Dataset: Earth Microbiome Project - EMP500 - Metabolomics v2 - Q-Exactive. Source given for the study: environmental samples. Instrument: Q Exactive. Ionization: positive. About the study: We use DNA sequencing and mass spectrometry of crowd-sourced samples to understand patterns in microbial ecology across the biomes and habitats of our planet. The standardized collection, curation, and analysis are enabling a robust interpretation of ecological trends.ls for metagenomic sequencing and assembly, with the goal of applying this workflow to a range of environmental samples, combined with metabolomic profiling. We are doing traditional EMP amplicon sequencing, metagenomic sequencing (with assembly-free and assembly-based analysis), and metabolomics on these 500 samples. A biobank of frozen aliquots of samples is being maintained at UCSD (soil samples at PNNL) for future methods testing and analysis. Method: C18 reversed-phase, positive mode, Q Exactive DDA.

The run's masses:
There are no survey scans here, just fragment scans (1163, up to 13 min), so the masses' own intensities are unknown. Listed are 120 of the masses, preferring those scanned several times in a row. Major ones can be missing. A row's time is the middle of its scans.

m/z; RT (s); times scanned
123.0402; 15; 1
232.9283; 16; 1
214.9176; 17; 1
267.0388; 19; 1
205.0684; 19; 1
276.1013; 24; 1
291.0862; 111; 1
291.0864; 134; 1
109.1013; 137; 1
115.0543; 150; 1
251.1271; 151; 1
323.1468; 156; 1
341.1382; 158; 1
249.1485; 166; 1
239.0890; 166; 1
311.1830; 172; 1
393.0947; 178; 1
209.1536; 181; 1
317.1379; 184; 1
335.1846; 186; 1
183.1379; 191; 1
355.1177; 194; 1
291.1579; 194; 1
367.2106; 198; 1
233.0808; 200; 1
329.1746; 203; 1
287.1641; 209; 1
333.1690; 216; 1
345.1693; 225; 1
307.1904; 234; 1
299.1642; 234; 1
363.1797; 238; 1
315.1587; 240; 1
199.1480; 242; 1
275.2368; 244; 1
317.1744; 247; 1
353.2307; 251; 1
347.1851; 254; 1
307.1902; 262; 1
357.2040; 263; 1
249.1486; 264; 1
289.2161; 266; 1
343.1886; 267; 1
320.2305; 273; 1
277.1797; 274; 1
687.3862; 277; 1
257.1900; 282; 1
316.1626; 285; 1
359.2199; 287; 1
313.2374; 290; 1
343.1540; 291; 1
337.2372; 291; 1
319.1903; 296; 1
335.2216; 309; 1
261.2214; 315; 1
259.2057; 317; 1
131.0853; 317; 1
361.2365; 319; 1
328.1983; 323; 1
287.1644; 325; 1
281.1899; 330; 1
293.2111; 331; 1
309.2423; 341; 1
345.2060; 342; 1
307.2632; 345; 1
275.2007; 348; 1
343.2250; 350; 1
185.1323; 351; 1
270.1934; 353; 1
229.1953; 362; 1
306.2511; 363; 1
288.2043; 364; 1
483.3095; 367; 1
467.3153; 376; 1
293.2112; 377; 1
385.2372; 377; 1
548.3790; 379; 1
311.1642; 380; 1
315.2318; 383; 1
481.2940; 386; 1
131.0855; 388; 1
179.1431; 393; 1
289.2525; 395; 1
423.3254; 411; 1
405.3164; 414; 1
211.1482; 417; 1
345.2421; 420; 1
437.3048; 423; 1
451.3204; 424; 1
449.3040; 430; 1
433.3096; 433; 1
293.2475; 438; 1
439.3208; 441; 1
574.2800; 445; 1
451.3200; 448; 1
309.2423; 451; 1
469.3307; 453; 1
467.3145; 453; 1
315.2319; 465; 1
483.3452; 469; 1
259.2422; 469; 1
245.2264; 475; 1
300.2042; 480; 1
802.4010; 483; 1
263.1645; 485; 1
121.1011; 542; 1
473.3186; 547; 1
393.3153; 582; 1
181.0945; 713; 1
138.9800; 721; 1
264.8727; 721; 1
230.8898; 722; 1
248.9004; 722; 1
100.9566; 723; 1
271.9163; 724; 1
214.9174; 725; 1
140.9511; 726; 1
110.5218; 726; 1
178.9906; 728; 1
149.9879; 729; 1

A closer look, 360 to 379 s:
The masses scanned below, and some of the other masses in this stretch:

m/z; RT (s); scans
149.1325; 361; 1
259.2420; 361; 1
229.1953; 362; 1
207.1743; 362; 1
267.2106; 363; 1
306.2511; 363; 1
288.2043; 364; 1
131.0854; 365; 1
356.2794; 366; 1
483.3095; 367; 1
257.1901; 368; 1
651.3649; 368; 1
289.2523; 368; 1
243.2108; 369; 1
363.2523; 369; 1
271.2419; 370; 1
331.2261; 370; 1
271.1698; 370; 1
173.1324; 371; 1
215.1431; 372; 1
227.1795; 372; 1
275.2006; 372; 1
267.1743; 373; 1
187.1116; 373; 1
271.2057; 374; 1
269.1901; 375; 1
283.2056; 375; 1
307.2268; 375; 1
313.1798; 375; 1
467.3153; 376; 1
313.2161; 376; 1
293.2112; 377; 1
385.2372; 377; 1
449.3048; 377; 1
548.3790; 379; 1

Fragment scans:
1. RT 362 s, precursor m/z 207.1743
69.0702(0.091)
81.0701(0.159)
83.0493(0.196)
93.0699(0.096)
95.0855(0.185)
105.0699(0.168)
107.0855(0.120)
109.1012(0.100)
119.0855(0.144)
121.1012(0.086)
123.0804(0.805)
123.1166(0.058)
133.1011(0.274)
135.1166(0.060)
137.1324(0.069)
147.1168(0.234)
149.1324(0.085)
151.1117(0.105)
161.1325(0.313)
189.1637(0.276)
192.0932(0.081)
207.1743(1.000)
Ion formula C14H23O+; adduct and structure open. Confidence 1.00.
Peaks:
207.1743: C14H23O+ (precursor)
189.1637: C14H21+ (H2O lost)
161.1325: C12H17+ (C2H6O lost)
151.1117: C10H15O+ (C4H8 lost)
149.1324: C11H17+ (C3H6O lost)
137.1324: C10H17+ (C4H6O lost)
123.1166: C9H15+ (C5H8O lost)
123.0804: C8H11O+ (C6H12 lost)
119.0855: C9H11+ (C5H12O lost)
109.1012: C8H13+ (C6H10O lost)
107.0855: C8H11+ (C6H12O lost)
105.0699: C8H9+ (C6H14O lost)
95.0855: C7H11+ (C7H12O lost)
93.0699: C7H9+ (C7H14O lost)
83.0493: C5H7O+ (C9H16 lost)
81.0701: C6H9+ (C8H14O lost)
69.0702: C5H9+ (C9H14O lost)

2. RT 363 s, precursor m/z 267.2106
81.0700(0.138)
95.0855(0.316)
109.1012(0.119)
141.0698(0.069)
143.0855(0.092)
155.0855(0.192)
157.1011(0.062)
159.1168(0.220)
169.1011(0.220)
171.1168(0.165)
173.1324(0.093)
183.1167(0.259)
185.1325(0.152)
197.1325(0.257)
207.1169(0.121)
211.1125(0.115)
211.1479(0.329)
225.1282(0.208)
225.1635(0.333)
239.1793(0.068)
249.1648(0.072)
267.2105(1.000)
Ion formula C20H27+; adduct and structure open. Confidence 1.00.
Peaks:
267.2105: C20H27+ (precursor)
239.1793: C18H23+ (C2H4 lost)
225.1635: C17H21+ (C3H6 lost)
211.1479: C16H19+ (C4H8 lost)
197.1325: C15H17+ (C5H10 lost)
185.1325: C14H17+ (C6H10 lost)
183.1167: C14H15+ (C6H12 lost)
169.1011: C13H13+ (C7H14 lost)
155.0855: C12H11+ (C8H16 lost)
143.0855: C11H11+ (C9H16 lost)
141.0698: C11H9+ (C9H18 lost)
109.1012: C8H13+ (C12H14 lost)
95.0855: C7H11+ (C13H16 lost)
81.0700: C6H9+ (C14H18 lost)

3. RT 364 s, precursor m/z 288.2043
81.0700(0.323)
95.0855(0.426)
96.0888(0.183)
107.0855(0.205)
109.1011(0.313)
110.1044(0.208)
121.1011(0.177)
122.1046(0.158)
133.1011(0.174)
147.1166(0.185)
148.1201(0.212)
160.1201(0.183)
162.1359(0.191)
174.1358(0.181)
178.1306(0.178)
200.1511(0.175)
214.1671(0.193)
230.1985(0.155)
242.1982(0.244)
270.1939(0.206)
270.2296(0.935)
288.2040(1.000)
Tentative composition C19H27O2+. What was isolated is the M+1 isotope of that ion.

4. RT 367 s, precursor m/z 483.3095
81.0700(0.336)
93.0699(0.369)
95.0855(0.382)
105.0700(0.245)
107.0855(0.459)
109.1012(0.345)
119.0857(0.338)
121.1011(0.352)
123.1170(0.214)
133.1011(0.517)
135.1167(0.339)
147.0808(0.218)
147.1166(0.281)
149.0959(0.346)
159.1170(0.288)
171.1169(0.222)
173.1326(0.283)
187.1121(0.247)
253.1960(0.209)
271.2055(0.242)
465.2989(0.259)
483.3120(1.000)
Formula only (level 4): C30H42O5, [M+H]+.
Peaks:
483.3120: C30H43O5+ (precursor)
465.2989: C30H41O4+ (H2O lost)
271.2055: C19H27O+
187.1121: C13H15O+
149.0959: C10H13O+
147.0808: C10H11O+
123.1170: C9H15+
119.0857: C9H11+
109.1012: C8H13+
107.0855: C8H11+
105.0700: C8H9+
95.0855: C7H11+
93.0699: C7H9+
81.0700: C6H9+

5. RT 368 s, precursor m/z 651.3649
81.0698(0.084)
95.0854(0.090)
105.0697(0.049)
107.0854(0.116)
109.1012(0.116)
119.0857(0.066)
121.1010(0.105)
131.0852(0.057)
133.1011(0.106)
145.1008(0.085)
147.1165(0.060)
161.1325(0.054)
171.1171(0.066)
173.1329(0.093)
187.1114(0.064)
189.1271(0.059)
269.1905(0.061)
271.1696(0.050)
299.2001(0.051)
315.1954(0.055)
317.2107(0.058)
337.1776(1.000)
Tentative composition C40H52NaO6+. Another ion of the same compound would help confirm this. Confidence 0.52.
Peaks:
337.1776: C20H26NaO3+
317.2107: C20H29O3+
315.1954: C20H27O3+
299.2001: C20H27O2+
271.1696: C18H23O2+
269.1905: C19H25O+
189.1271: C13H17O+
187.1114: C13H15O+
161.1325: C12H17+
119.0857: C9H11+
109.1012: C8H13+
107.0854: C8H11+
105.0697: C8H9+
95.0854: C7H11+
81.0698: C6H9+

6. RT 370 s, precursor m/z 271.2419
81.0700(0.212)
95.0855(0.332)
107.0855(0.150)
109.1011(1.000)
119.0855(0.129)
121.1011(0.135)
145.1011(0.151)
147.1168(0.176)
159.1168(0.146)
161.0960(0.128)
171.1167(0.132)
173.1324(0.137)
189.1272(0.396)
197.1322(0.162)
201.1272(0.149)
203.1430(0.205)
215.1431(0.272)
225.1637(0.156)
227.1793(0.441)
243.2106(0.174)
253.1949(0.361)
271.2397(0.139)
Ion formula C20H31+; adduct and structure open. Confidence 1.00.
Peaks:
271.2397: C20H31+ (precursor)
243.2106: C18H27+ (C2H4 lost)
227.1793: C17H23+ (C3H8 lost)
119.0855: C9H11+ (C11H20 lost)
109.1011: C8H13+ (C12H18 lost)
107.0855: C8H11+ (C12H20 lost)
95.0855: C7H11+ (C13H20 lost)
81.0700: C6H9+ (C14H22 lost)

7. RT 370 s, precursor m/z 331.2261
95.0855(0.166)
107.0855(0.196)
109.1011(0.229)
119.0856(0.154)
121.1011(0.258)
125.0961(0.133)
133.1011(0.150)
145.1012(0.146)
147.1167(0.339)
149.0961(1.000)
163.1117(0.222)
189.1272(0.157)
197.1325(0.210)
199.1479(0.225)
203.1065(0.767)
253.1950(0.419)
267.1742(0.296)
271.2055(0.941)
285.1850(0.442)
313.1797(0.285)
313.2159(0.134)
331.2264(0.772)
Ion formula C21H31O3+; adduct and structure open. Another ion of the same compound would help confirm this. Confidence 0.96.
Peaks:
331.2264: C21H31O3+ (precursor)
313.2159: C21H29O2+ (H2O lost)
285.1850: C19H25O2+ (C2H6O lost)
271.2055: C19H27O+ (C2H4O2 lost)
267.1742: C19H23O+
253.1950: C19H25+ (C2H6O3 lost)
203.1065: C13H15O2+ (C8H16O lost)
199.1479: C15H19+ (C6H12O3 lost)
197.1325: C15H17+ (C6H14O3 lost)
189.1272: C13H17O+ (C8H14O2 lost)
163.1117: C11H15O+ (C10H16O2 lost)
149.0961: C10H13O+ (C11H18O2 lost)
125.0961: C8H13O+
119.0856: C9H11+
109.1011: C8H13+
107.0855: C8H11+
95.0855: C7H11+

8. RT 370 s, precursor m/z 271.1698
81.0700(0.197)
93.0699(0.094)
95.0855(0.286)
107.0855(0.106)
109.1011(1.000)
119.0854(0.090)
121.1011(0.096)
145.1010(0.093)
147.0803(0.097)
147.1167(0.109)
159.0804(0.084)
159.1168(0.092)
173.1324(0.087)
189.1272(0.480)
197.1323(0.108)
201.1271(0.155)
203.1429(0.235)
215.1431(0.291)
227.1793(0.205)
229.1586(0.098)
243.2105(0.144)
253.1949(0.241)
Ion formula C18H23O2+; adduct and structure open. Confidence 0.99.
Ranked candidates for C18H22O2 [M+H]+:
Cc1cc(C(C)c2cc(C)c(O)c(C)c2)cc(C)c1O: 0.11
something else: 0.89
Peaks:
229.1586: C16H21O+ (C2H2O lost)
227.1793: C17H23+ (CO2 lost)
215.1431: C15H19O+ (C3H4O lost)
203.1429: C14H19O+ (C4H4O lost)
201.1271: C14H17O+ (C4H6O lost)
197.1323: C15H17+ (C3H6O2 lost)
189.1272: C13H17O+ (C5H6O lost)
159.0804: C11H11O+ (C7H12O lost)
147.0803: C10H11O+ (C8H12O lost)
119.0854: C9H11+ (C9H12O2 lost)
109.1011: C8H13+ (C10H10O2 lost)
107.0855: C8H11+ (C10H12O2 lost)
95.0855: C7H11+ (C11H12O2 lost)
93.0699: C7H9+ (C11H14O2 lost)
81.0700: C6H9+ (C12H14O2 lost)

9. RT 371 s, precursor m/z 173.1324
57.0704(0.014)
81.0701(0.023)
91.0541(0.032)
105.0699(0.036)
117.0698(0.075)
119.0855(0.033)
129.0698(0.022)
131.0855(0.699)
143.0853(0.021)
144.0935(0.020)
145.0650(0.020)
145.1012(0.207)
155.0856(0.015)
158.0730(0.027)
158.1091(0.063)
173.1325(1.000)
Ion formula C13H17+; adduct and structure open. Confidence 0.99.
Peaks:
119.0855: C9H11+ (C4H6 lost)
117.0698: C9H9+ (C4H8 lost)
105.0699: C8H9+ (C5H8 lost)
91.0541: C7H7+ (C6H10 lost)

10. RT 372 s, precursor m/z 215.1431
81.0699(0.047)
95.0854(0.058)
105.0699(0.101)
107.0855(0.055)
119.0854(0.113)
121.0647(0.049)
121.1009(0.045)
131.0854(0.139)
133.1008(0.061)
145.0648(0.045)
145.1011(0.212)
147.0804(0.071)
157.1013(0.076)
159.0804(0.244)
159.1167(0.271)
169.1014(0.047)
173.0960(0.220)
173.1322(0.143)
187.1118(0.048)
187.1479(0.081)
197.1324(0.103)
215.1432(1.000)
Ion formula C15H19O+; adduct and structure open. Confidence 1.00. Likely class: Prenol lipids.
Peaks:
215.1432: C15H19O+ (precursor)
197.1324: C15H17+ (H2O lost)
187.1479: C14H19+ (CO lost)
187.1118: C13H15O+ (C2H4 lost)
173.0960: C12H13O+ (C3H6 lost)
169.1014: C13H13+ (C2H6O lost)
159.0804: C11H11O+ (C4H8 lost)
147.0804: C10H11O+ (C5H8 lost)
145.0648: C10H9O+ (C5H10 lost)
121.0647: C8H9O+ (C7H10 lost)
119.0854: C9H11+ (C6H8O lost)
107.0855: C8H11+ (C7H8O lost)
105.0699: C8H9+ (C7H10O lost)
95.0854: C7H11+ (C8H8O lost)
81.0699: C6H9+ (C9H10O lost)

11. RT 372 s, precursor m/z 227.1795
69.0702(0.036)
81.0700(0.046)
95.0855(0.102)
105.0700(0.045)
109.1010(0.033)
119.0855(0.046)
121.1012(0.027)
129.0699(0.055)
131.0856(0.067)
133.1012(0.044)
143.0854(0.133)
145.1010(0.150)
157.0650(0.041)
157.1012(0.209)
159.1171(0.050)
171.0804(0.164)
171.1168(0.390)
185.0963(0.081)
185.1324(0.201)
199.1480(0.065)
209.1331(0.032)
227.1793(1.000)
Ion formula C17H23+; adduct and structure open. Confidence 1.00.
Peaks:
227.1793: C17H23+ (precursor)
199.1480: C15H19+ (C2H4 lost)
185.1324: C14H17+ (C3H6 lost)
143.0854: C11H11+ (C6H12 lost)
129.0699: C10H9+ (C7H14 lost)
119.0855: C9H11+ (C8H12 lost)
109.1010: C8H13+ (C9H10 lost)
105.0700: C8H9+ (C9H14 lost)
95.0855: C7H11+ (C10H12 lost)
81.0700: C6H9+ (C11H14 lost)
69.0702: C5H9+ (C12H14 lost)

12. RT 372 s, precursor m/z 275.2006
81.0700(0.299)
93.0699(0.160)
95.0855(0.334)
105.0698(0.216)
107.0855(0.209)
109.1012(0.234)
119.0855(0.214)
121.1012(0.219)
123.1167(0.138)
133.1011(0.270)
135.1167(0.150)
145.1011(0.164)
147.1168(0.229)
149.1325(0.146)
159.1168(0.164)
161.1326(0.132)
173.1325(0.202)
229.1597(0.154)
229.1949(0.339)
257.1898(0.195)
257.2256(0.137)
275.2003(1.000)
Ion formula C18H27O2+; adduct and structure open. Confidence 1.00. Likely class: Fatty Acyls.
Peaks:
275.2003: C18H27O2+ (precursor)
257.1898: C18H25O+ (H2O lost)
229.1949: C17H25+ (CH2O2 lost)
161.1326: C12H17+ (C6H10O2 lost)
149.1325: C11H17+ (C7H10O2 lost)
123.1167: C9H15+ (C9H12O2 lost)
119.0855: C9H11+ (C9H16O2 lost)
109.1012: C8H13+ (C10H14O2 lost)
107.0855: C8H11+ (C10H16O2 lost)
105.0698: C8H9+ (C10H18O2 lost)
95.0855: C7H11+ (C11H16O2 lost)
93.0699: C7H9+ (C11H18O2 lost)
81.0700: C6H9+ (C12H18O2 lost)

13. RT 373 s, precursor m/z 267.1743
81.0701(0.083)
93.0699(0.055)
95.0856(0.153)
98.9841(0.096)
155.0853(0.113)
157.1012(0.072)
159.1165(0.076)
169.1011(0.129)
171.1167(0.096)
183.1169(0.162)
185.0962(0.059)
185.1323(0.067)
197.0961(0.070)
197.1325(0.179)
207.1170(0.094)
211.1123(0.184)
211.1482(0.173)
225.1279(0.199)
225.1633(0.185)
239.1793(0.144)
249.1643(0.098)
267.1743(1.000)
Ion formula C19H23O+; adduct and structure open. Confidence 1.00.
Peaks:
267.1743: C19H23O+ (precursor)
249.1643: C19H21+ (H2O lost)
239.1793: C18H23+ (CO lost)
225.1633: C17H21+ (C2H2O lost)
225.1279: C16H17O+ (C3H6 lost)
211.1482: C16H19+ (C3H4O lost)
211.1123: C15H15O+ (C4H8 lost)
207.1170: C16H15+ (C3H8O lost)
197.1325: C15H17+ (C4H6O lost)
197.0961: C14H13O+ (C5H10 lost)
185.1323: C14H17+ (C5H6O lost)
185.0962: C13H13O+ (C6H10 lost)
183.1169: C14H15+ (C5H8O lost)
169.1011: C13H13+ (C6H10O lost)
155.0853: C12H11+ (C7H12O lost)
95.0856: C7H11+ (C12H12O lost)
93.0699: C7H9+ (C12H14O lost)
81.0701: C6H9+ (C13H14O lost)

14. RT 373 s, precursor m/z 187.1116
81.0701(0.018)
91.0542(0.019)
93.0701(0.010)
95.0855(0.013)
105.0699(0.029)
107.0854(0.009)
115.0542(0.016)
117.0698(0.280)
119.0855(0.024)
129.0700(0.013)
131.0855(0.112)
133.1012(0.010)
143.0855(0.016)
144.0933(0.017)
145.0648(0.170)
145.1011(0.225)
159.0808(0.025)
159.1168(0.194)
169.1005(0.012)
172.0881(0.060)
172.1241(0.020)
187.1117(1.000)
Ion formula C13H15O+; adduct and structure open. May be an in-source fragment. Confidence 0.99.
Peaks:
187.1117: C13H15O+ (precursor)
172.0881: C12H12O+•
169.1005: C13H13+ (H2O lost)
159.0808: C11H11O+ (C2H4 lost)
145.0648: C10H9O+ (C3H6 lost)
143.0855: C11H11+ (C2H4O lost)
129.0700: C10H9+ (C3H6O lost)
119.0855: C9H11+ (C4H4O lost)
117.0698: C9H9+ (C4H6O lost)
115.0542: C9H7+ (C4H8O lost)
105.0699: C8H9+ (C5H6O lost)
95.0855: C7H11+ (C6H4O lost)
91.0542: C7H7+ (C6H8O lost)
81.0701: C6H9+ (C7H6O lost)

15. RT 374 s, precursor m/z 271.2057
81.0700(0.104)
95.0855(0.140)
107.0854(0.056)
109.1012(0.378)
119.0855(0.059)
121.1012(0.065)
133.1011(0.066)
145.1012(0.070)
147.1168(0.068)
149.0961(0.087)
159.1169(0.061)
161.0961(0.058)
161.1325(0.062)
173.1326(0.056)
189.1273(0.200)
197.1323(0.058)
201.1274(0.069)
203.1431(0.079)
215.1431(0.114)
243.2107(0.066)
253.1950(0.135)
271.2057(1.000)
Ion formula C19H27O+; adduct and structure open. Confidence 1.00.
Peaks:
271.2057: C19H27O+ (precursor)
253.1950: C19H25+ (H2O lost)
243.2107: C18H27+ (CO lost)
215.1431: C15H19O+ (C4H8 lost)
203.1431: C14H19O+ (C5H8 lost)
201.1274: C14H17O+ (C5H10 lost)
197.1323: C15H17+ (C4H10O lost)
189.1273: C13H17O+ (C6H10 lost)
161.1325: C12H17+ (C7H10O lost)
161.0961: C11H13O+ (C8H14 lost)
149.0961: C10H13O+ (C9H14 lost)
119.0855: C9H11+ (C10H16O lost)
109.1012: C8H13+ (C11H14O lost)
107.0854: C8H11+ (C11H16O lost)
95.0855: C7H11+ (C12H16O lost)
81.0700: C6H9+ (C13H18O lost)

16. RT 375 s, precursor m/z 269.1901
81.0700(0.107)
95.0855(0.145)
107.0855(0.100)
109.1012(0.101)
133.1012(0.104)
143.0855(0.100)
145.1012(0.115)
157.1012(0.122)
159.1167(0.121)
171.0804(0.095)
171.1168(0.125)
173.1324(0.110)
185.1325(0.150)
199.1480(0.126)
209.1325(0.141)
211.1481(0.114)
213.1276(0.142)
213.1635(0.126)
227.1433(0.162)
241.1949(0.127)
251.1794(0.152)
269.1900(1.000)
Ion formula C19H25O+; adduct and structure open. Confidence 1.00.
Peaks:
269.1900: C19H25O+ (precursor)
251.1794: C19H23+ (H2O lost)
241.1949: C18H25+ (CO lost)
227.1433: C16H19O+ (C3H6 lost)
213.1635: C16H21+ (C3H4O lost)
213.1276: C15H17O+ (C4H8 lost)
211.1481: C16H19+ (C3H6O lost)
209.1325: C16H17+ (C3H8O lost)
199.1480: C15H19+ (C4H6O lost)
185.1325: C14H17+ (C5H8O lost)
171.0804: C12H11O+ (C7H14 lost)
143.0855: C11H11+ (C8H14O lost)
109.1012: C8H13+ (C11H12O lost)
107.0855: C8H11+ (C11H14O lost)
95.0855: C7H11+ (C12H14O lost)
81.0700: C6H9+ (C13H16O lost)

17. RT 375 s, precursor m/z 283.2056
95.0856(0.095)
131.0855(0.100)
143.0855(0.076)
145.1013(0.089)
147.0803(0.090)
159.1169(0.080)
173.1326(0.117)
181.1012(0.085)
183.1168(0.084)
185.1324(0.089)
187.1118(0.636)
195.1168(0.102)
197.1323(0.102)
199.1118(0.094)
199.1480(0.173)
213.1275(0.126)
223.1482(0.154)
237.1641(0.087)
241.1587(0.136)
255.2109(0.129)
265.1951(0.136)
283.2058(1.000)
Ion formula C20H27O+; adduct and structure open. Confidence 1.00.
Peaks:
283.2058: C20H27O+ (precursor)
265.1951: C20H25+ (H2O lost)
255.2109: C19H27+ (CO lost)
241.1587: C17H21O+ (C3H6 lost)
237.1641: C18H21+ (C2H6O lost)
223.1482: C17H19+ (C3H8O lost)
213.1275: C15H17O+ (C5H10 lost)
199.1480: C15H19+ (C5H8O lost)
199.1118: C14H15O+ (C6H12 lost)
197.1323: C15H17+ (C5H10O lost)
195.1168: C15H15+ (C5H12O lost)
187.1118: C13H15O+ (C7H12 lost)
185.1324: C14H17+ (C6H10O lost)
183.1168: C14H15+ (C6H12O lost)
181.1012: C14H13+ (C6H14O lost)
147.0803: C10H11O+ (C10H16 lost)
143.0855: C11H11+ (C9H16O lost)
95.0856: C7H11+ (C13H16O lost)

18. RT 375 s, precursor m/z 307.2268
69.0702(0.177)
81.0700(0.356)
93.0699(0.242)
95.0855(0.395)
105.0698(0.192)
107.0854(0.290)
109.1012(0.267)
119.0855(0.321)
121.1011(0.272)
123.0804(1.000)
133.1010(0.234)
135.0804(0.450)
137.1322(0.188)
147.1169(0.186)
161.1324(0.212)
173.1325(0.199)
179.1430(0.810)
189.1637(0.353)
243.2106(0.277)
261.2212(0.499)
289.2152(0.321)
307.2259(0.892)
Ion formula C19H31O3+; adduct and structure open. Confidence 1.00.
Peaks:
307.2259: C19H31O3+ (precursor)
289.2152: C19H29O2+ (H2O lost)
261.2212: C18H29O+ (CH2O2 lost)
243.2106: C18H27+ (CH2O2 + H2O lost)
189.1637: C14H21+ (C5H10O3 lost)
179.1430: C12H19O+ (C7H12O2 lost)
161.1324: C12H17+ (C7H14O3 lost)
137.1322: C10H17+ (C9H14O3 lost)
135.0804: C9H11O+ (C10H20O2 lost)
123.0804: C8H11O+ (C11H20O2 lost)
119.0855: C9H11+ (C10H20O3 lost)
109.1012: C8H13+ (C11H18O3 lost)
107.0854: C8H11+
105.0698: C8H9+
95.0855: C7H11+
93.0699: C7H9+
81.0700: C6H9+
69.0702: C5H9+

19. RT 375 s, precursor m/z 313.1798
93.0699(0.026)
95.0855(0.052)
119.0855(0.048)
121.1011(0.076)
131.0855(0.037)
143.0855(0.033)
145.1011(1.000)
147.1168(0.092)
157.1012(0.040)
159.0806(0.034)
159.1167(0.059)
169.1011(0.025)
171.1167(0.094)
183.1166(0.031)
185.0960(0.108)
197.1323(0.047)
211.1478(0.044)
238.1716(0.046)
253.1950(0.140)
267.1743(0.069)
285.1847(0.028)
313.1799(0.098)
Ion formula C20H25O3+; adduct and structure open. Confidence 0.99.
Peaks:
313.1799: C20H25O3+ (precursor)
267.1743: C19H23O+ (CH2O2 lost)
211.1478: C16H19+ (C4H6O3 lost)
197.1323: C15H17+ (C5H8O3 lost)
185.0960: C13H13O+ (C7H12O2 lost)
119.0855: C9H11+ (C11H14O3 lost)
95.0855: C7H11+

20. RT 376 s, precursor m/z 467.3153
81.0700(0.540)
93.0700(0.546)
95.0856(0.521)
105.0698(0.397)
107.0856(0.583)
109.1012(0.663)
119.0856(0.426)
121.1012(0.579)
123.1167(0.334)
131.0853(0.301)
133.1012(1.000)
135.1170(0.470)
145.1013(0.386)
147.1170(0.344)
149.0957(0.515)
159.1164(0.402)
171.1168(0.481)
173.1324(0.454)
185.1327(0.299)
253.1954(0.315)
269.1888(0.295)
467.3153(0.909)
Level 3: related to the [M+H-H2O]+ ion of enoxolone, CC1(C(=O)O)CCC2(C)CCC3(C)C(=CC(=O)C4C5(C)CCC(O)C(C)(C)C5CCC43C)C2C1, with +O -H2 (+13.9793 Da). Ion formula C30H43O4+. The link is tentative.
Peaks:
467.3153: C30H43O4+ (precursor)
185.1327: C14H17+
149.0957: C10H13O+
123.1167: C9H15+
119.0856: C9H11+
109.1012: C8H13+
107.0856: C8H11+
105.0698: C8H9+
95.0856: C7H11+
93.0700: C7H9+
81.0700: C6H9+

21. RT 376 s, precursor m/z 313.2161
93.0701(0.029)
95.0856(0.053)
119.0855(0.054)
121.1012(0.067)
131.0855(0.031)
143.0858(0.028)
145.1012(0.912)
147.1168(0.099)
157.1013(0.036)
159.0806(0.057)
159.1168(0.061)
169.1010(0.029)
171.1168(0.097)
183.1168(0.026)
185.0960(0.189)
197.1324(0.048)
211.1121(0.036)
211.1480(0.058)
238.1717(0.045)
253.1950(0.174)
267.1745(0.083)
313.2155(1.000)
Ion formula C21H29O2+; adduct and structure open. Confidence 0.99.
Peaks:
313.2155: C21H29O2+ (precursor)
267.1745: C19H23O+ (C2H6O lost)
253.1950: C19H25+ (C2H4O2 lost)
211.1480: C16H19+ (C5H10O2 lost)
197.1324: C15H17+ (C6H12O2 lost)
185.0960: C13H13O+ (C8H16O lost)
159.0806: C11H11O+ (C10H18O lost)
119.0855: C9H11+ (C12H18O2 lost)
95.0856: C7H11+

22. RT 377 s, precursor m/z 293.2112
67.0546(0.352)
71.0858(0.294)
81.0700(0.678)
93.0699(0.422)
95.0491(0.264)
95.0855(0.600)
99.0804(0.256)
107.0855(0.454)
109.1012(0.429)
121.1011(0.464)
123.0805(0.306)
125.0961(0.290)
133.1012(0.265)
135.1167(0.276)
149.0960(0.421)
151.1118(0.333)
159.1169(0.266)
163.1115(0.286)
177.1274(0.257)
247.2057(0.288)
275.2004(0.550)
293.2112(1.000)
Ion formula C18H29O3+; adduct and structure open. Confidence 1.00. Likely class: Fatty Acyls.
Peaks:
293.2112: C18H29O3+ (precursor)
275.2004: C18H27O2+ (H2O lost)
247.2057: C17H27O+ (CH2O2 lost)
177.1274: C12H17O+ (C6H12O2 lost)
163.1115: C11H15O+ (C7H14O2 lost)
151.1118: C10H15O+ (C8H14O2 lost)
149.0960: C10H13O+ (C8H16O2 lost)
125.0961: C8H13O+ (C10H16O2 lost)
123.0805: C8H11O+ (C10H18O2 lost)
109.1012: C8H13+ (C10H16O3 lost)
107.0855: C8H11+ (C10H18O3 lost)
99.0804: C6H11O+ (C12H18O2 lost)
95.0855: C7H11+ (C11H18O3 lost)
95.0491: C6H7O+ (C12H22O2 lost)
93.0699: C7H9+
81.0700: C6H9+
71.0858: C5H11+
67.0546: C5H7+

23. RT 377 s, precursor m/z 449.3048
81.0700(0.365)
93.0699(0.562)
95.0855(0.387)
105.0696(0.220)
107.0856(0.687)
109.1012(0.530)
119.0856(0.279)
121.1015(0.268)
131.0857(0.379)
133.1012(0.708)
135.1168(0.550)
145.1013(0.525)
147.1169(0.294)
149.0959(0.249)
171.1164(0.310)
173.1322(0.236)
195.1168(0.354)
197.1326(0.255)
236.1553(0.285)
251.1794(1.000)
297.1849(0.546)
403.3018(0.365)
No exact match. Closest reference: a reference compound, CC(C)=CC1CC(C2CCC3(C)C4=CCC5C(C)(C)C(O)CCC5(C)C4CC(C=O)=C23)C(O)O1 ([M+H-2H2O]+ 433.3101), shifted by +15.9949 (+O). Ion formula C30H41O3+. The formula is firmer than the structure.
Peaks:
251.1794: C19H23+ (C11H18O3 lost)
197.1326: C15H17+
195.1168: C15H15+
149.0959: C10H13O+
119.0856: C9H11+
109.1012: C8H13+
107.0856: C8H11+
105.0696: C8H9+
95.0855: C7H11+
93.0699: C7H9+
81.0700: C6H9+

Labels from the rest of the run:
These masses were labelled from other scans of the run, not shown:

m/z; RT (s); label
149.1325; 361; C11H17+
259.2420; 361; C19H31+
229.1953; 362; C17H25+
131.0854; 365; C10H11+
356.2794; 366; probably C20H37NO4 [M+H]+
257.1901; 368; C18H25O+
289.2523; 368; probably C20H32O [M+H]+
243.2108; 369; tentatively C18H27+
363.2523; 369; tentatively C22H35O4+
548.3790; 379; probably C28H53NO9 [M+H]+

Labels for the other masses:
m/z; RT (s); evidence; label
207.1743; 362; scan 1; C14H23O+
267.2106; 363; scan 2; C20H27+
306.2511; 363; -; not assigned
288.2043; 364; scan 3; perhaps an isotope peak of C19H27O2+
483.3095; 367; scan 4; probably C30H42O5 [M+H]+
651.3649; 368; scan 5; tentatively C40H52NaO6+
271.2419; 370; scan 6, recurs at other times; C20H31+ (perhaps background, or a peak's tail)
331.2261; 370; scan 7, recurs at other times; probably C21H31O3+ (perhaps background, or a peak's tail)
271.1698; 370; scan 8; C18H23O2+
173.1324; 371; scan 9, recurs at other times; C13H17+ (perhaps background, or a peak's tail)
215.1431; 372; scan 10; C15H19O+
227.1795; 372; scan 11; C17H23+
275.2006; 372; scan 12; C18H27O2+
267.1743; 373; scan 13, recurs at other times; C19H23O+ (perhaps background, or a peak's tail)
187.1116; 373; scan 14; C13H15O+
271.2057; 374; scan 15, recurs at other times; C19H27O+ (perhaps background, or a peak's tail)
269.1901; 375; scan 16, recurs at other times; C19H25O+ (perhaps background, or a peak's tail)
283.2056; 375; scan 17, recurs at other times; C20H27O+ (perhaps background, or a peak's tail)
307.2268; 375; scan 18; C19H31O3+
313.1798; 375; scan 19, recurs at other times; C20H25O3+ (perhaps background, or a peak's tail)
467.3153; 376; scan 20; C30H43O4+
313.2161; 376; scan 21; C21H29O2+
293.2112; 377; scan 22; C18H29O3+
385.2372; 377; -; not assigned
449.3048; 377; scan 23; C30H41O3+